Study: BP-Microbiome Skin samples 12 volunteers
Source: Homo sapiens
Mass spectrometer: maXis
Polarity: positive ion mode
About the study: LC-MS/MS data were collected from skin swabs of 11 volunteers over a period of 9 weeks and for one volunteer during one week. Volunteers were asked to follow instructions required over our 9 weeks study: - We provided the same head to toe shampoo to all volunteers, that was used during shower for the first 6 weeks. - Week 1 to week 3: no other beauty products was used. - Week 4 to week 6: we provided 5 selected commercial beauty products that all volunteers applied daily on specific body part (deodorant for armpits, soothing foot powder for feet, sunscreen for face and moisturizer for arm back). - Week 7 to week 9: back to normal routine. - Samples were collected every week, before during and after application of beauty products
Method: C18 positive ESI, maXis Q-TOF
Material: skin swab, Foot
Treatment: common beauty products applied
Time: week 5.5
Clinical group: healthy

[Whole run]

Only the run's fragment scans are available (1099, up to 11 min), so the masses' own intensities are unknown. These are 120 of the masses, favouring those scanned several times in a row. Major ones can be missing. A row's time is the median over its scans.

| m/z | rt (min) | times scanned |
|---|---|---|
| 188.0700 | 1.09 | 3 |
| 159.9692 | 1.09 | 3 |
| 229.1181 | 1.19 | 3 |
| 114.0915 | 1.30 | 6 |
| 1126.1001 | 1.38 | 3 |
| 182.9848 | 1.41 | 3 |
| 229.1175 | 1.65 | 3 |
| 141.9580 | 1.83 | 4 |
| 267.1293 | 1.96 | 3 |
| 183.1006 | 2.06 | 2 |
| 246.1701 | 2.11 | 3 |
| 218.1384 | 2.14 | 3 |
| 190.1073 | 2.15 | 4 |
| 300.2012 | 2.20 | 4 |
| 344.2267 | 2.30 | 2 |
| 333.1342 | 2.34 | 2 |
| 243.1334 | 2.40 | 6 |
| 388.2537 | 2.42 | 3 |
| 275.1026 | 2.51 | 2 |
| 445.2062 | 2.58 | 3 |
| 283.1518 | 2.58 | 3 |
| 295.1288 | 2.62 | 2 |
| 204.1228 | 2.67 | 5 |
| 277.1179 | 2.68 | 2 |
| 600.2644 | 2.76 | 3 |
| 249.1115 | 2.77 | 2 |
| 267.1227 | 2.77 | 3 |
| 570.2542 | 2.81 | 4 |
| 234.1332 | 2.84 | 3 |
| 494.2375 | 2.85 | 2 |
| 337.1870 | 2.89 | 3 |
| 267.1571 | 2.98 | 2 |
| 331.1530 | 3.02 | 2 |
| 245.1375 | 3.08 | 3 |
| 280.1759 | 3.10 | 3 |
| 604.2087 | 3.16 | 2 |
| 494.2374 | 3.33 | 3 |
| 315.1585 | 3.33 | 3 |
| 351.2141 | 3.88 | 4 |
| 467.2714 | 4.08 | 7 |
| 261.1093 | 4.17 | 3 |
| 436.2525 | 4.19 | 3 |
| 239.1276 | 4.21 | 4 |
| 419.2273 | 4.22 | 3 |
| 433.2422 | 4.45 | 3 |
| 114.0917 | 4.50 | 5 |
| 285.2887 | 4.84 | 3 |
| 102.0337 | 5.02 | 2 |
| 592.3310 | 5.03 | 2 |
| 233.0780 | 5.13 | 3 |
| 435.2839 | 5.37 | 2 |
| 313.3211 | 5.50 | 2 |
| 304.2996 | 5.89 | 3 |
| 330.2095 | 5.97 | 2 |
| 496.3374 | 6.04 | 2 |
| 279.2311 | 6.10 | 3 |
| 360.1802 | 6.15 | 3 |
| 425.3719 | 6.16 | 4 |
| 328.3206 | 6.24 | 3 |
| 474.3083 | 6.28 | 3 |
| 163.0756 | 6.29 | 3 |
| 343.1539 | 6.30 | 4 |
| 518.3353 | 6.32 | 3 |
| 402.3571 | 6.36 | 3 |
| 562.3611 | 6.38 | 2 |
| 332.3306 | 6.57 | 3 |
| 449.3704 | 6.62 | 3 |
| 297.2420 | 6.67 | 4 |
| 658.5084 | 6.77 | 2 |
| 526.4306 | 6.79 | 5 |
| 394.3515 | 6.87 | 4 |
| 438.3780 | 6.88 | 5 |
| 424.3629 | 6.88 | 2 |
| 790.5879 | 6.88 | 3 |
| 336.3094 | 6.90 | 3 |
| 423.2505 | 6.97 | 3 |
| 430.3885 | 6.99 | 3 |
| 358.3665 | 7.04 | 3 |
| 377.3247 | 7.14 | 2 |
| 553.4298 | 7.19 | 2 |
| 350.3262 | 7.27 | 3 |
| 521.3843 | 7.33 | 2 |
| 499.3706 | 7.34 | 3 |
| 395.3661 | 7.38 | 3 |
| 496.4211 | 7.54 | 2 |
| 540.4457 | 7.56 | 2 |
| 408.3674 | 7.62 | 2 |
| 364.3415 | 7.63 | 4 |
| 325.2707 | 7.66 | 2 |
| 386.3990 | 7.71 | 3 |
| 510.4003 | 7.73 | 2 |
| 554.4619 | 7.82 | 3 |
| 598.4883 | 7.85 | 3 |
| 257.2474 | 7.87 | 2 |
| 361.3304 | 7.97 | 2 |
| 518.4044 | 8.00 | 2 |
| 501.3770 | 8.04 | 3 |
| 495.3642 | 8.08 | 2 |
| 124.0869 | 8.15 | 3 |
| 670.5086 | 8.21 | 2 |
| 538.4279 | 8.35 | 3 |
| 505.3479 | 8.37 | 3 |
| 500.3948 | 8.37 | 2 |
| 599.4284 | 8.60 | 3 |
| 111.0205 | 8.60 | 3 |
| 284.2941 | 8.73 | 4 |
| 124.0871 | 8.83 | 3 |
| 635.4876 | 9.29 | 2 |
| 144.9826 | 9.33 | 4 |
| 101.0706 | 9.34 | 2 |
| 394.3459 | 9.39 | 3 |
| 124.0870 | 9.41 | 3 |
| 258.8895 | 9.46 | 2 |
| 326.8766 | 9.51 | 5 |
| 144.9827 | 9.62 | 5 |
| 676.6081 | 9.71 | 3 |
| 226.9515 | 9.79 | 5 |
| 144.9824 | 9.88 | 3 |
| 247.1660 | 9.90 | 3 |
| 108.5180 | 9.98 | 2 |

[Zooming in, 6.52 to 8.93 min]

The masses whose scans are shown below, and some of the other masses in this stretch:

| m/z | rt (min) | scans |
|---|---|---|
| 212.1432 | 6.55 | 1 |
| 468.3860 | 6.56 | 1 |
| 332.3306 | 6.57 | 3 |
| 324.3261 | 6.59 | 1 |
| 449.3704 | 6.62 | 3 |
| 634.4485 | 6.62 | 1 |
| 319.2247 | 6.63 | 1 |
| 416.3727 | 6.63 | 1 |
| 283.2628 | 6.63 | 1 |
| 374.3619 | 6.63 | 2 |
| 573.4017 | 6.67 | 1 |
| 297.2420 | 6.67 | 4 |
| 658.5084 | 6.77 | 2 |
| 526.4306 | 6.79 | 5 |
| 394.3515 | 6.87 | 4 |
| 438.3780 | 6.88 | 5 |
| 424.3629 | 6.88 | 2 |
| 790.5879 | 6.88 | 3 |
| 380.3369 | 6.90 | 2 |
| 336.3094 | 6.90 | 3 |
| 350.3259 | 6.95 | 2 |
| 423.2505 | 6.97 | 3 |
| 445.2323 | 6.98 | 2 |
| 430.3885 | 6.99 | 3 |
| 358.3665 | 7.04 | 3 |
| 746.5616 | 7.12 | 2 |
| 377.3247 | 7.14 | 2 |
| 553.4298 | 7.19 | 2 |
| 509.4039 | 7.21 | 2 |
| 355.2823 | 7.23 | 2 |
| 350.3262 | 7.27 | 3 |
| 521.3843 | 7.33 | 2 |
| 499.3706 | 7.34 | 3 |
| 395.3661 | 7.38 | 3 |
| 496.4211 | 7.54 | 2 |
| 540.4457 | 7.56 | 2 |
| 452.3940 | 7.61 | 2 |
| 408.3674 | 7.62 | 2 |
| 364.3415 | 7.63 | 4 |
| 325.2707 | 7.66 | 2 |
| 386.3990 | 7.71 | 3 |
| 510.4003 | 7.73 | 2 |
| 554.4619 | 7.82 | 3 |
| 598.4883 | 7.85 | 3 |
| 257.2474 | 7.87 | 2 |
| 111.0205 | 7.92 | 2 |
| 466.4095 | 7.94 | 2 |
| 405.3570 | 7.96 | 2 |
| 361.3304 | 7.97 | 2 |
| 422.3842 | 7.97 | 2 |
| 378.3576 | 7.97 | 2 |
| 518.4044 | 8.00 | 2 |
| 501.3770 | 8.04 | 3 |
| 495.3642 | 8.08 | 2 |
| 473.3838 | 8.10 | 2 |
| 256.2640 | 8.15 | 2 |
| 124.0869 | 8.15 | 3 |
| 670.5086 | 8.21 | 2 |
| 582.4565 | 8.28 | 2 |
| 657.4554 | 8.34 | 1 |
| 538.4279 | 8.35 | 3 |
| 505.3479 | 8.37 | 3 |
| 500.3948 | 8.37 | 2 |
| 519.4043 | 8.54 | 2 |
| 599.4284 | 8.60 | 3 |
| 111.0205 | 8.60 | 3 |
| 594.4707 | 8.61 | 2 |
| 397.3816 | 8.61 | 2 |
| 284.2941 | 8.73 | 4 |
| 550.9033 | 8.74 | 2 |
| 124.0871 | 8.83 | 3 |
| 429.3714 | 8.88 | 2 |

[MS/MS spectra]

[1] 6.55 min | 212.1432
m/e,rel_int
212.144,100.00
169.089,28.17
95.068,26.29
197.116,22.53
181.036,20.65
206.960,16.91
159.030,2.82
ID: The ion is C15H18N+. This scan alone may not settle the call.

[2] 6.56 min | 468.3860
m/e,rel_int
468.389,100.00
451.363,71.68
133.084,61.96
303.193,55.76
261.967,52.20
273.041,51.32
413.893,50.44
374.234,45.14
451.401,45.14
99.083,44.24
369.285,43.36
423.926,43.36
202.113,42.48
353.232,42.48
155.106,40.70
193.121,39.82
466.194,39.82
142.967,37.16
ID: Ion formula probably C24H54NO7+. This scan alone may not settle the call. Much of the strong signal is not assigned to this ion.

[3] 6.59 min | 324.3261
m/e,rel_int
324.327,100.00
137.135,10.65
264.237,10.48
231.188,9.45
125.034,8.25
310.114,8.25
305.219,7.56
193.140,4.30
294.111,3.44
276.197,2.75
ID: Ion formula probably C21H42NO+. This ion alone may not settle the call.

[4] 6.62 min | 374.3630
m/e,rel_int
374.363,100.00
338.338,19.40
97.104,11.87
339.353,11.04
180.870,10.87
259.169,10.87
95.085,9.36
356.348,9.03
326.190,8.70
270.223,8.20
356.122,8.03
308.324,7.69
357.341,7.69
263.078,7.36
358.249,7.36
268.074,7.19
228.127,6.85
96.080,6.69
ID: Ion formula probably C22H48NO3+.

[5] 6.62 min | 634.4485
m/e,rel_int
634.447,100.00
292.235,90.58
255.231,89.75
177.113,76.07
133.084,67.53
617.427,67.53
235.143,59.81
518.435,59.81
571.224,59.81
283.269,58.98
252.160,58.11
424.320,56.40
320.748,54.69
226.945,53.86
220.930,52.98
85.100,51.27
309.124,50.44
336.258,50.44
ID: Ion formula probably C33H64NO10+. This scan alone may not settle the call. Much of the strong signal is not assigned to this ion.

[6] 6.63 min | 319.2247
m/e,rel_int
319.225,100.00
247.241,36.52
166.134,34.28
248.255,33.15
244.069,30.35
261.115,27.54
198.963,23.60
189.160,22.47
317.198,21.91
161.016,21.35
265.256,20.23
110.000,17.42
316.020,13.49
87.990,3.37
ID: The ion is C18H32NaO3+. This ion alone may not settle the call.

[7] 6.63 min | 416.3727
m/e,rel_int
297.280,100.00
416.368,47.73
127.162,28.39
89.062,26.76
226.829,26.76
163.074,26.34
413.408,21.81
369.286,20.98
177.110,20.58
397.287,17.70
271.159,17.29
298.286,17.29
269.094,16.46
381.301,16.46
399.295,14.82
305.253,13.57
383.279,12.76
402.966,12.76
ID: Ion formula probably C24H50NO4+. This scan alone may not settle the call. Much of the strong signal is not assigned to this ion.

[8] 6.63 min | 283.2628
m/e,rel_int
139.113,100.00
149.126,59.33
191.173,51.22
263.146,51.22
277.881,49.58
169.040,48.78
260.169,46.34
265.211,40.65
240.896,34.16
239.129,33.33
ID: Ion formula probably C18H35O2+. This scan alone may not settle the call. Much of the strong signal is not assigned to this ion.

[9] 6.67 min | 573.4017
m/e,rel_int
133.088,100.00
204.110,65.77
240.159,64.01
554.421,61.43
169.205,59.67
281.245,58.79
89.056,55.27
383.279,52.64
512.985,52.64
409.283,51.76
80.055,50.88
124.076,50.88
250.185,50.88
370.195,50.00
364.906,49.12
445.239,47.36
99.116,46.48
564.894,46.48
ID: Ion formula probably C31H57O9+. This ion alone may not settle the call. Much of the strong signal is not assigned to this ion.

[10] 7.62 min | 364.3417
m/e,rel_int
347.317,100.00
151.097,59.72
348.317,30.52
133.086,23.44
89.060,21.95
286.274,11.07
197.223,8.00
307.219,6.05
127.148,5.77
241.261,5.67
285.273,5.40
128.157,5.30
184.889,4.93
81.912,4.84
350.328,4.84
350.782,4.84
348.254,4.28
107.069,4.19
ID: Likely formula C20H42O4 ([M+NH4]+, ion C20H46NO4+). (p = 0.94).
Fragment ions:
107.069 = C4H11O3+
127.148 = C9H19+
151.097 = C6H15O4+
286.274 = C17H36NO2+
347.317 = C20H43O4+ (loss of NH3)
Candidates for C20H42O4 [M+NH4]+, with the chance of each:
2-[2-(2-tetradecoxyethoxy)ethoxy]ethanol, CCCCCCCCCCCCCCOCCOCCOCCO 0.47
not listed 0.53

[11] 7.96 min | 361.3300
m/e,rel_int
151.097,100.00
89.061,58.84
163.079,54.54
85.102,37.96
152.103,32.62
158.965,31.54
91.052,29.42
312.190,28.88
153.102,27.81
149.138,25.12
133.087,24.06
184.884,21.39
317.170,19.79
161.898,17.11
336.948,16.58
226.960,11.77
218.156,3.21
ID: Likely 2-[2-(2-pentadecoxyethoxy)ethoxy]ethanol, CCCCCCCCCCCCCCCOCCOCCOCCO or a close isomer (C21H44O4, [M+H]+). Much of the strong signal is not assigned to this ion.

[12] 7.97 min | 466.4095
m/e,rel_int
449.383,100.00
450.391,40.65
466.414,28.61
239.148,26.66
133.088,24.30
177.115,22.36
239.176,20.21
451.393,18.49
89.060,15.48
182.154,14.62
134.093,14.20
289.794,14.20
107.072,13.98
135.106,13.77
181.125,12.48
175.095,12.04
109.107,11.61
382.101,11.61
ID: Ion formula probably C25H56NO6+. This scan alone may not settle the call.

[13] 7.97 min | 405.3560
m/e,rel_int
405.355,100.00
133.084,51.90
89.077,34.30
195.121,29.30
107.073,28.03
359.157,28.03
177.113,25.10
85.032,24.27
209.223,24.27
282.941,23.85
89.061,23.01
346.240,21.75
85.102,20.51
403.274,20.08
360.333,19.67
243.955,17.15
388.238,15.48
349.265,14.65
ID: Ion formula probably C23H49O5+. This scan alone may not settle the call. Much of the strong signal is not assigned to this ion.

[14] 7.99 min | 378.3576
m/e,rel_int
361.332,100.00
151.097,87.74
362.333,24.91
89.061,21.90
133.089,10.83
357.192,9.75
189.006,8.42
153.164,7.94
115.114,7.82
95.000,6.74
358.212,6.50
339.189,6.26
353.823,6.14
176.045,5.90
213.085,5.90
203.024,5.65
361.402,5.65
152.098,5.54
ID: Comes out with scan 11, and the two masses fit one molecule, C21H44O4, as [M+H]+ there and [M+NH4]+ here. Tentatively 2-[2-(2-pentadecoxyethoxy)ethoxy]ethanol, CCCCCCCCCCCCCCCOCCOCCOCCO or a related isomer (C21H44O4, [M+NH4]+). (p = 0.57).
Fragment ions:
151.097 = C6H15O4+
153.164 = C11H21+
361.332 = C21H45O4+ (loss of NH3)

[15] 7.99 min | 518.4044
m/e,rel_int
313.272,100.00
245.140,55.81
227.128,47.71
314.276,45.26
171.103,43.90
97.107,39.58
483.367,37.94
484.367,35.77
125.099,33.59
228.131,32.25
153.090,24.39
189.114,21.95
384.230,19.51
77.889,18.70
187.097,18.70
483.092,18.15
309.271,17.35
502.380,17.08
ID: Ion formula probably C28H56NO7+.

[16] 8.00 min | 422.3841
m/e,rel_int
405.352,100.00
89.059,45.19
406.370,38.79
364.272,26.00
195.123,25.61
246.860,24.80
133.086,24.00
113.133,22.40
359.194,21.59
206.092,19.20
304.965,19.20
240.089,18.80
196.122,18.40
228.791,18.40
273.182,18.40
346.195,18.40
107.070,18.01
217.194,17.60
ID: Ion formula probably C23H52NO5+. This scan alone may not settle the call.

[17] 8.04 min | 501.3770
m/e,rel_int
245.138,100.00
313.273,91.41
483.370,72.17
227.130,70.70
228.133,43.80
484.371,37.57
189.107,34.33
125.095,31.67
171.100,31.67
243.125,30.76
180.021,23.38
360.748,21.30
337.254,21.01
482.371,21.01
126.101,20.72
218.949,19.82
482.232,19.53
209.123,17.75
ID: The ion is C28H53O7+. This ion alone may not settle the call. Much of the strong signal is not assigned to this ion.

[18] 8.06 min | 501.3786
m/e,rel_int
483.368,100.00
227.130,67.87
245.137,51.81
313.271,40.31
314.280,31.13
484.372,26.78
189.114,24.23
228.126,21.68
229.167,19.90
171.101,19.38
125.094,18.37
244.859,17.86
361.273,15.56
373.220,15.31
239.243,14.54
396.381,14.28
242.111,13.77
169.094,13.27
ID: The ion is C28H53O7+. This ion alone may not settle the call.

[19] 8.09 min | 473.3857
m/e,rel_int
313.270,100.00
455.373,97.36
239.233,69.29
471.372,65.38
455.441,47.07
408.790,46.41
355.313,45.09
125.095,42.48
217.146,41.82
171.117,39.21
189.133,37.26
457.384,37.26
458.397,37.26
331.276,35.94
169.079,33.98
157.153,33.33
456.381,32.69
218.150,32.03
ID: Mass differences fit H2O to 455.373. Small ions: 171.117 C13H15+. No formula scored well. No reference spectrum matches.

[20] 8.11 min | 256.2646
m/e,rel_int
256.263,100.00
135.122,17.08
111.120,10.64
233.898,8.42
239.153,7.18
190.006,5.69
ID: Ion formula probably C16H34NO+. This scan alone may not settle the call.

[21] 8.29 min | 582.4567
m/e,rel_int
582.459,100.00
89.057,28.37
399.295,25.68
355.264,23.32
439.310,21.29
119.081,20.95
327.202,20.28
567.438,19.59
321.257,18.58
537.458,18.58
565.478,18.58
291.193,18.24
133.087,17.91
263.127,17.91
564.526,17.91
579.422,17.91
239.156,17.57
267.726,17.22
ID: Ion formula probably C30H64NO9+. The call may need more than this one scan.

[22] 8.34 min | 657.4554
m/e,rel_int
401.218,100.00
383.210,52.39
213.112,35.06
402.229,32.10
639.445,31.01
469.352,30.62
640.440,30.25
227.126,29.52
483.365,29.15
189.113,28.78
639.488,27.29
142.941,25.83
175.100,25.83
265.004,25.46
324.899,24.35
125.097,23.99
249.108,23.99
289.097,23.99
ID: Mass differences fit H2O to 639.445. Small ions: 125.097 C8H13O+. Tentative formulas, best first: C35H66N2O7P+ 0.23. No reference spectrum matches.

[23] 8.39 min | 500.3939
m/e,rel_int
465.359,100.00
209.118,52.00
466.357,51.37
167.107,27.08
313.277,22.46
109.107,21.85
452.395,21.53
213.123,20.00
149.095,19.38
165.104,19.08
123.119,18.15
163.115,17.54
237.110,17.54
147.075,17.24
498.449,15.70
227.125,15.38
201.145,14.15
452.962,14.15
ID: Ion formula probably C28H54NO6+.

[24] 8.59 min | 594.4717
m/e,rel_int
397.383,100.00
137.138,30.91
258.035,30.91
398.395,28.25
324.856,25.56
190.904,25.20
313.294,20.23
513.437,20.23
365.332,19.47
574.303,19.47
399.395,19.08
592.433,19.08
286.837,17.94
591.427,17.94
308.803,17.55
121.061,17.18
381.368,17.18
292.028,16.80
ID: Ion formula probably C35H64NO6+. Much of the strong signal is not assigned to this ion.

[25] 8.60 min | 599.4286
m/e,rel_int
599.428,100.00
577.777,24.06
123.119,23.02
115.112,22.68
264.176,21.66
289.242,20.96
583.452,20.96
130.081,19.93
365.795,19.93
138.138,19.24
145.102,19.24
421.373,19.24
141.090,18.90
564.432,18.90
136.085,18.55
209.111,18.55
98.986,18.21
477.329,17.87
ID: Ion formula probably C35H60NaO6+. This ion alone may not settle the call. Much of the strong signal is not assigned to this ion.

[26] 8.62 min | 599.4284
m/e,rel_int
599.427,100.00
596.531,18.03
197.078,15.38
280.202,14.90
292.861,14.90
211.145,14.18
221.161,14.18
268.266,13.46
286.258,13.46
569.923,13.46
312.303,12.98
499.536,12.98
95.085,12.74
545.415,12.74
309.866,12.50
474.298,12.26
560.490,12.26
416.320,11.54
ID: Ion formula probably C35H60NaO6+. This ion alone may not settle the call.

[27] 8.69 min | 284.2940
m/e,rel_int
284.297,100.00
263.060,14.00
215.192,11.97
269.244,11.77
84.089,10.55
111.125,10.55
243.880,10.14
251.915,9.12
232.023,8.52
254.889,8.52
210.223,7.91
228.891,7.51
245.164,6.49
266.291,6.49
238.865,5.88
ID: Ion formula probably C18H38NO+. This scan alone may not settle the call.

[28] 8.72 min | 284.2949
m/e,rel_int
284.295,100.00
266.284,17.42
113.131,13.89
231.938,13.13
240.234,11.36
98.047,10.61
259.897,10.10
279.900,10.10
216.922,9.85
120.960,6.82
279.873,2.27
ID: Ion formula probably C18H38NO+.

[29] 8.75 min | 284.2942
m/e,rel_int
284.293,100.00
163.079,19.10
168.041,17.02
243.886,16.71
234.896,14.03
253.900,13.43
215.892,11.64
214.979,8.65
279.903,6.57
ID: Ion formula probably C18H38NO+.

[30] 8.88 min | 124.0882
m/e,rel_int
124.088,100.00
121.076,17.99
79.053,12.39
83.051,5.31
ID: Ion formula probably C6H10N3+. This scan alone may not settle the call.

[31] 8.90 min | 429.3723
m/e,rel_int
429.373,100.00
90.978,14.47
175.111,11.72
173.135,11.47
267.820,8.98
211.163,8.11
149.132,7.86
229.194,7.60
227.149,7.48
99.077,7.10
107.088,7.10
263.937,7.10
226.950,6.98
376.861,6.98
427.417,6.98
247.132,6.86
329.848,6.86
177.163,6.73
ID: Ion formula probably C29H49O2+. This scan alone may not settle the call.

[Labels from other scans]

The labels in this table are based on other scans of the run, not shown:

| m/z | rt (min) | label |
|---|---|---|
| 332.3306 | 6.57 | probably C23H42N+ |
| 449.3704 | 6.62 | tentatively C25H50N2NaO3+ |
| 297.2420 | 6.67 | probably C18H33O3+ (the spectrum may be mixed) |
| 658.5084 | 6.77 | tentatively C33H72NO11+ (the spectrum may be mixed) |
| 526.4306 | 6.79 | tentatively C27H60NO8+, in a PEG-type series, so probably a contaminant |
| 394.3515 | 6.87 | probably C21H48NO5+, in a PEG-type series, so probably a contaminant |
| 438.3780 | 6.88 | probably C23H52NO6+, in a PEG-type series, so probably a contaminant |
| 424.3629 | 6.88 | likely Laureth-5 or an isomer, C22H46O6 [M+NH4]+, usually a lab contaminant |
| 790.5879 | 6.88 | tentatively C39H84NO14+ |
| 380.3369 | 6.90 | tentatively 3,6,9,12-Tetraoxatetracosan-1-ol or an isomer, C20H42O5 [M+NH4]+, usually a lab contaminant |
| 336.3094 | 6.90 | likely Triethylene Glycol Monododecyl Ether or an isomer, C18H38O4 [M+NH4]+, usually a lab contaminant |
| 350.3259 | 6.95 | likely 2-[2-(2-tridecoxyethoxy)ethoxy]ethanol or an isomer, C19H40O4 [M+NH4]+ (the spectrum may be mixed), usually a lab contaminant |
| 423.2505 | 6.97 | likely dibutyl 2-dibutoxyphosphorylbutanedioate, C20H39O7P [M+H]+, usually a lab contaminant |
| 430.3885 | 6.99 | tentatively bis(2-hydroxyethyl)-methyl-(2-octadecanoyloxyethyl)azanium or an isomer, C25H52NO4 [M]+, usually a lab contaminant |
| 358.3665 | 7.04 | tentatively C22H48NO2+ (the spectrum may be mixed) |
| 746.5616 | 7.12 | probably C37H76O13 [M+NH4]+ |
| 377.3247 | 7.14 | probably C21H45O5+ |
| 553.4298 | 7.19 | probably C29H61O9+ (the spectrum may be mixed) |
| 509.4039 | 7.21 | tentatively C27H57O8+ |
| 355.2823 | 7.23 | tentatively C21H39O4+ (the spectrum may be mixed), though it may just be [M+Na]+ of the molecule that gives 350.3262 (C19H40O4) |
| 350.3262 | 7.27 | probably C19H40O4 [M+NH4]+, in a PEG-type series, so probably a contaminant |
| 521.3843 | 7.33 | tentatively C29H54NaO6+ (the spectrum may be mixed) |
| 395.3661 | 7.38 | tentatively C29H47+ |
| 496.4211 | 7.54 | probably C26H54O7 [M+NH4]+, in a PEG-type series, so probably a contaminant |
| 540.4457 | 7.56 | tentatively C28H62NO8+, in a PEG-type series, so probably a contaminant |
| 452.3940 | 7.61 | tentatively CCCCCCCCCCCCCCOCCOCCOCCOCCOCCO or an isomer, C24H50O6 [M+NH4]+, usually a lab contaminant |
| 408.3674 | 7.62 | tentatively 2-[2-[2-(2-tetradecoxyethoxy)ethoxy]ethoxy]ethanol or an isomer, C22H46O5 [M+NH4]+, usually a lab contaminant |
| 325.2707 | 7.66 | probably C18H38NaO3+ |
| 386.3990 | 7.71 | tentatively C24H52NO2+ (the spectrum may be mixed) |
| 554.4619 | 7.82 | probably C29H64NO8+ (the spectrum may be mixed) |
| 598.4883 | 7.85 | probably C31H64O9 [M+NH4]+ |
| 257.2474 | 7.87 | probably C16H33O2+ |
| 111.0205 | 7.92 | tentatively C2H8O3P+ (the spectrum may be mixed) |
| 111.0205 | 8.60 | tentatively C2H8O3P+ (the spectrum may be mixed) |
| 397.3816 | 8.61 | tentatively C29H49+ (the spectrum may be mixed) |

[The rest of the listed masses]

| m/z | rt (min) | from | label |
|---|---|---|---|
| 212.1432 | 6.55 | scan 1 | probably C15H18N+ |
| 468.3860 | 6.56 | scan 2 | tentatively C24H54NO7+ (the spectrum may be mixed), in a PEG-type series, so probably a contaminant |
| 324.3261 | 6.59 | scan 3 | tentatively C21H42NO+ |
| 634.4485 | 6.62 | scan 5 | tentatively C33H64NO10+ (the spectrum may be mixed) |
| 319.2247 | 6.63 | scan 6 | probably C18H32NaO3+ |
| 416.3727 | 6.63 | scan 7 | tentatively C24H50NO4+ (the spectrum may be mixed) |
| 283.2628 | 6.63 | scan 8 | tentatively C18H35O2+ (the spectrum may be mixed) |
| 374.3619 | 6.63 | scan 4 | tentatively C22H48NO3+ |
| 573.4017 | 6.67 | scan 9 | tentatively C31H57O9+ (the spectrum may be mixed) |
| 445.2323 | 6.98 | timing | probably [M+Na]+ of the molecule that gives 423.2505 (likely dibutyl 2-dibutoxyphosphorylbutanedioate), usually a lab contaminant |
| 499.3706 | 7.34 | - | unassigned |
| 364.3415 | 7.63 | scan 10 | probably C20H42O4 [M+NH4]+, in a PEG-type series, so probably a contaminant |
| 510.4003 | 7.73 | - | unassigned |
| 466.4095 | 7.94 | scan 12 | tentatively C25H56NO6+ |
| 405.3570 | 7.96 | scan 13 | tentatively C23H49O5+ (the spectrum may be mixed) |
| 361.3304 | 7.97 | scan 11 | likely 2-[2-(2-pentadecoxyethoxy)ethoxy]ethanol or an isomer, C21H44O4 [M+H]+ (the spectrum may be mixed), usually a lab contaminant |
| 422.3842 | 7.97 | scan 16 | tentatively C23H52NO5+ |
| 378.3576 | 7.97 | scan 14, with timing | probably [M+NH4]+ of the molecule that gives 361.3304 (likely 2-[2-(2-pentadecoxyethoxy)ethoxy]ethanol or an isomer), usually a lab contaminant |
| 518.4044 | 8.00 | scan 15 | tentatively C28H56NO7+ |
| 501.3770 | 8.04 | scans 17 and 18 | probably C28H53O7+ (the spectrum may be mixed) |
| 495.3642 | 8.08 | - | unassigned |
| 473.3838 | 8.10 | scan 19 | unassigned |
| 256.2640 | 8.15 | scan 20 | tentatively C16H34NO+ |
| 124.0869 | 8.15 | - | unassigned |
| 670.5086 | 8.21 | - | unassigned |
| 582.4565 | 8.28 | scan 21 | tentatively C30H64NO9+ |
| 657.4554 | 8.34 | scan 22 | unassigned |
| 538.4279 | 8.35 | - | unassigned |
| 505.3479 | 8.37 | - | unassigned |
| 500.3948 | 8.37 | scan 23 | tentatively C28H54NO6+ |
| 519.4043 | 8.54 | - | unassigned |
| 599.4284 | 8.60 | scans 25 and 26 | tentatively C35H60NaO6+ (the spectrum may be mixed) |
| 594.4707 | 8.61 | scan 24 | tentatively C35H64NO6+ (the spectrum may be mixed) |
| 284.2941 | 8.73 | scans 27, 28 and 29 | tentatively C18H38NO+ |
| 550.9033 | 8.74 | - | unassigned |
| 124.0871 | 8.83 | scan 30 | tentatively C6H10N3+ |
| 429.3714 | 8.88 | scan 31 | tentatively C29H49O2+ |

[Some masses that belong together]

- At 6.97 min, 2 masses probably come from one molecule, likely dibutyl 2-dibutoxyphosphorylbutanedioate (C20H39O7P), usually a lab contaminant: 423.2505 [M+H]+ and 445.2323 [M+Na]+.
- At 7.97 min, 2 masses probably come from one molecule, likely 2-[2-(2-pentadecoxyethoxy)ethoxy]ethanol or an isomer (C21H44O4), usually a lab contaminant: 361.3304 [M+H]+ and 378.3576 [M+NH4]+.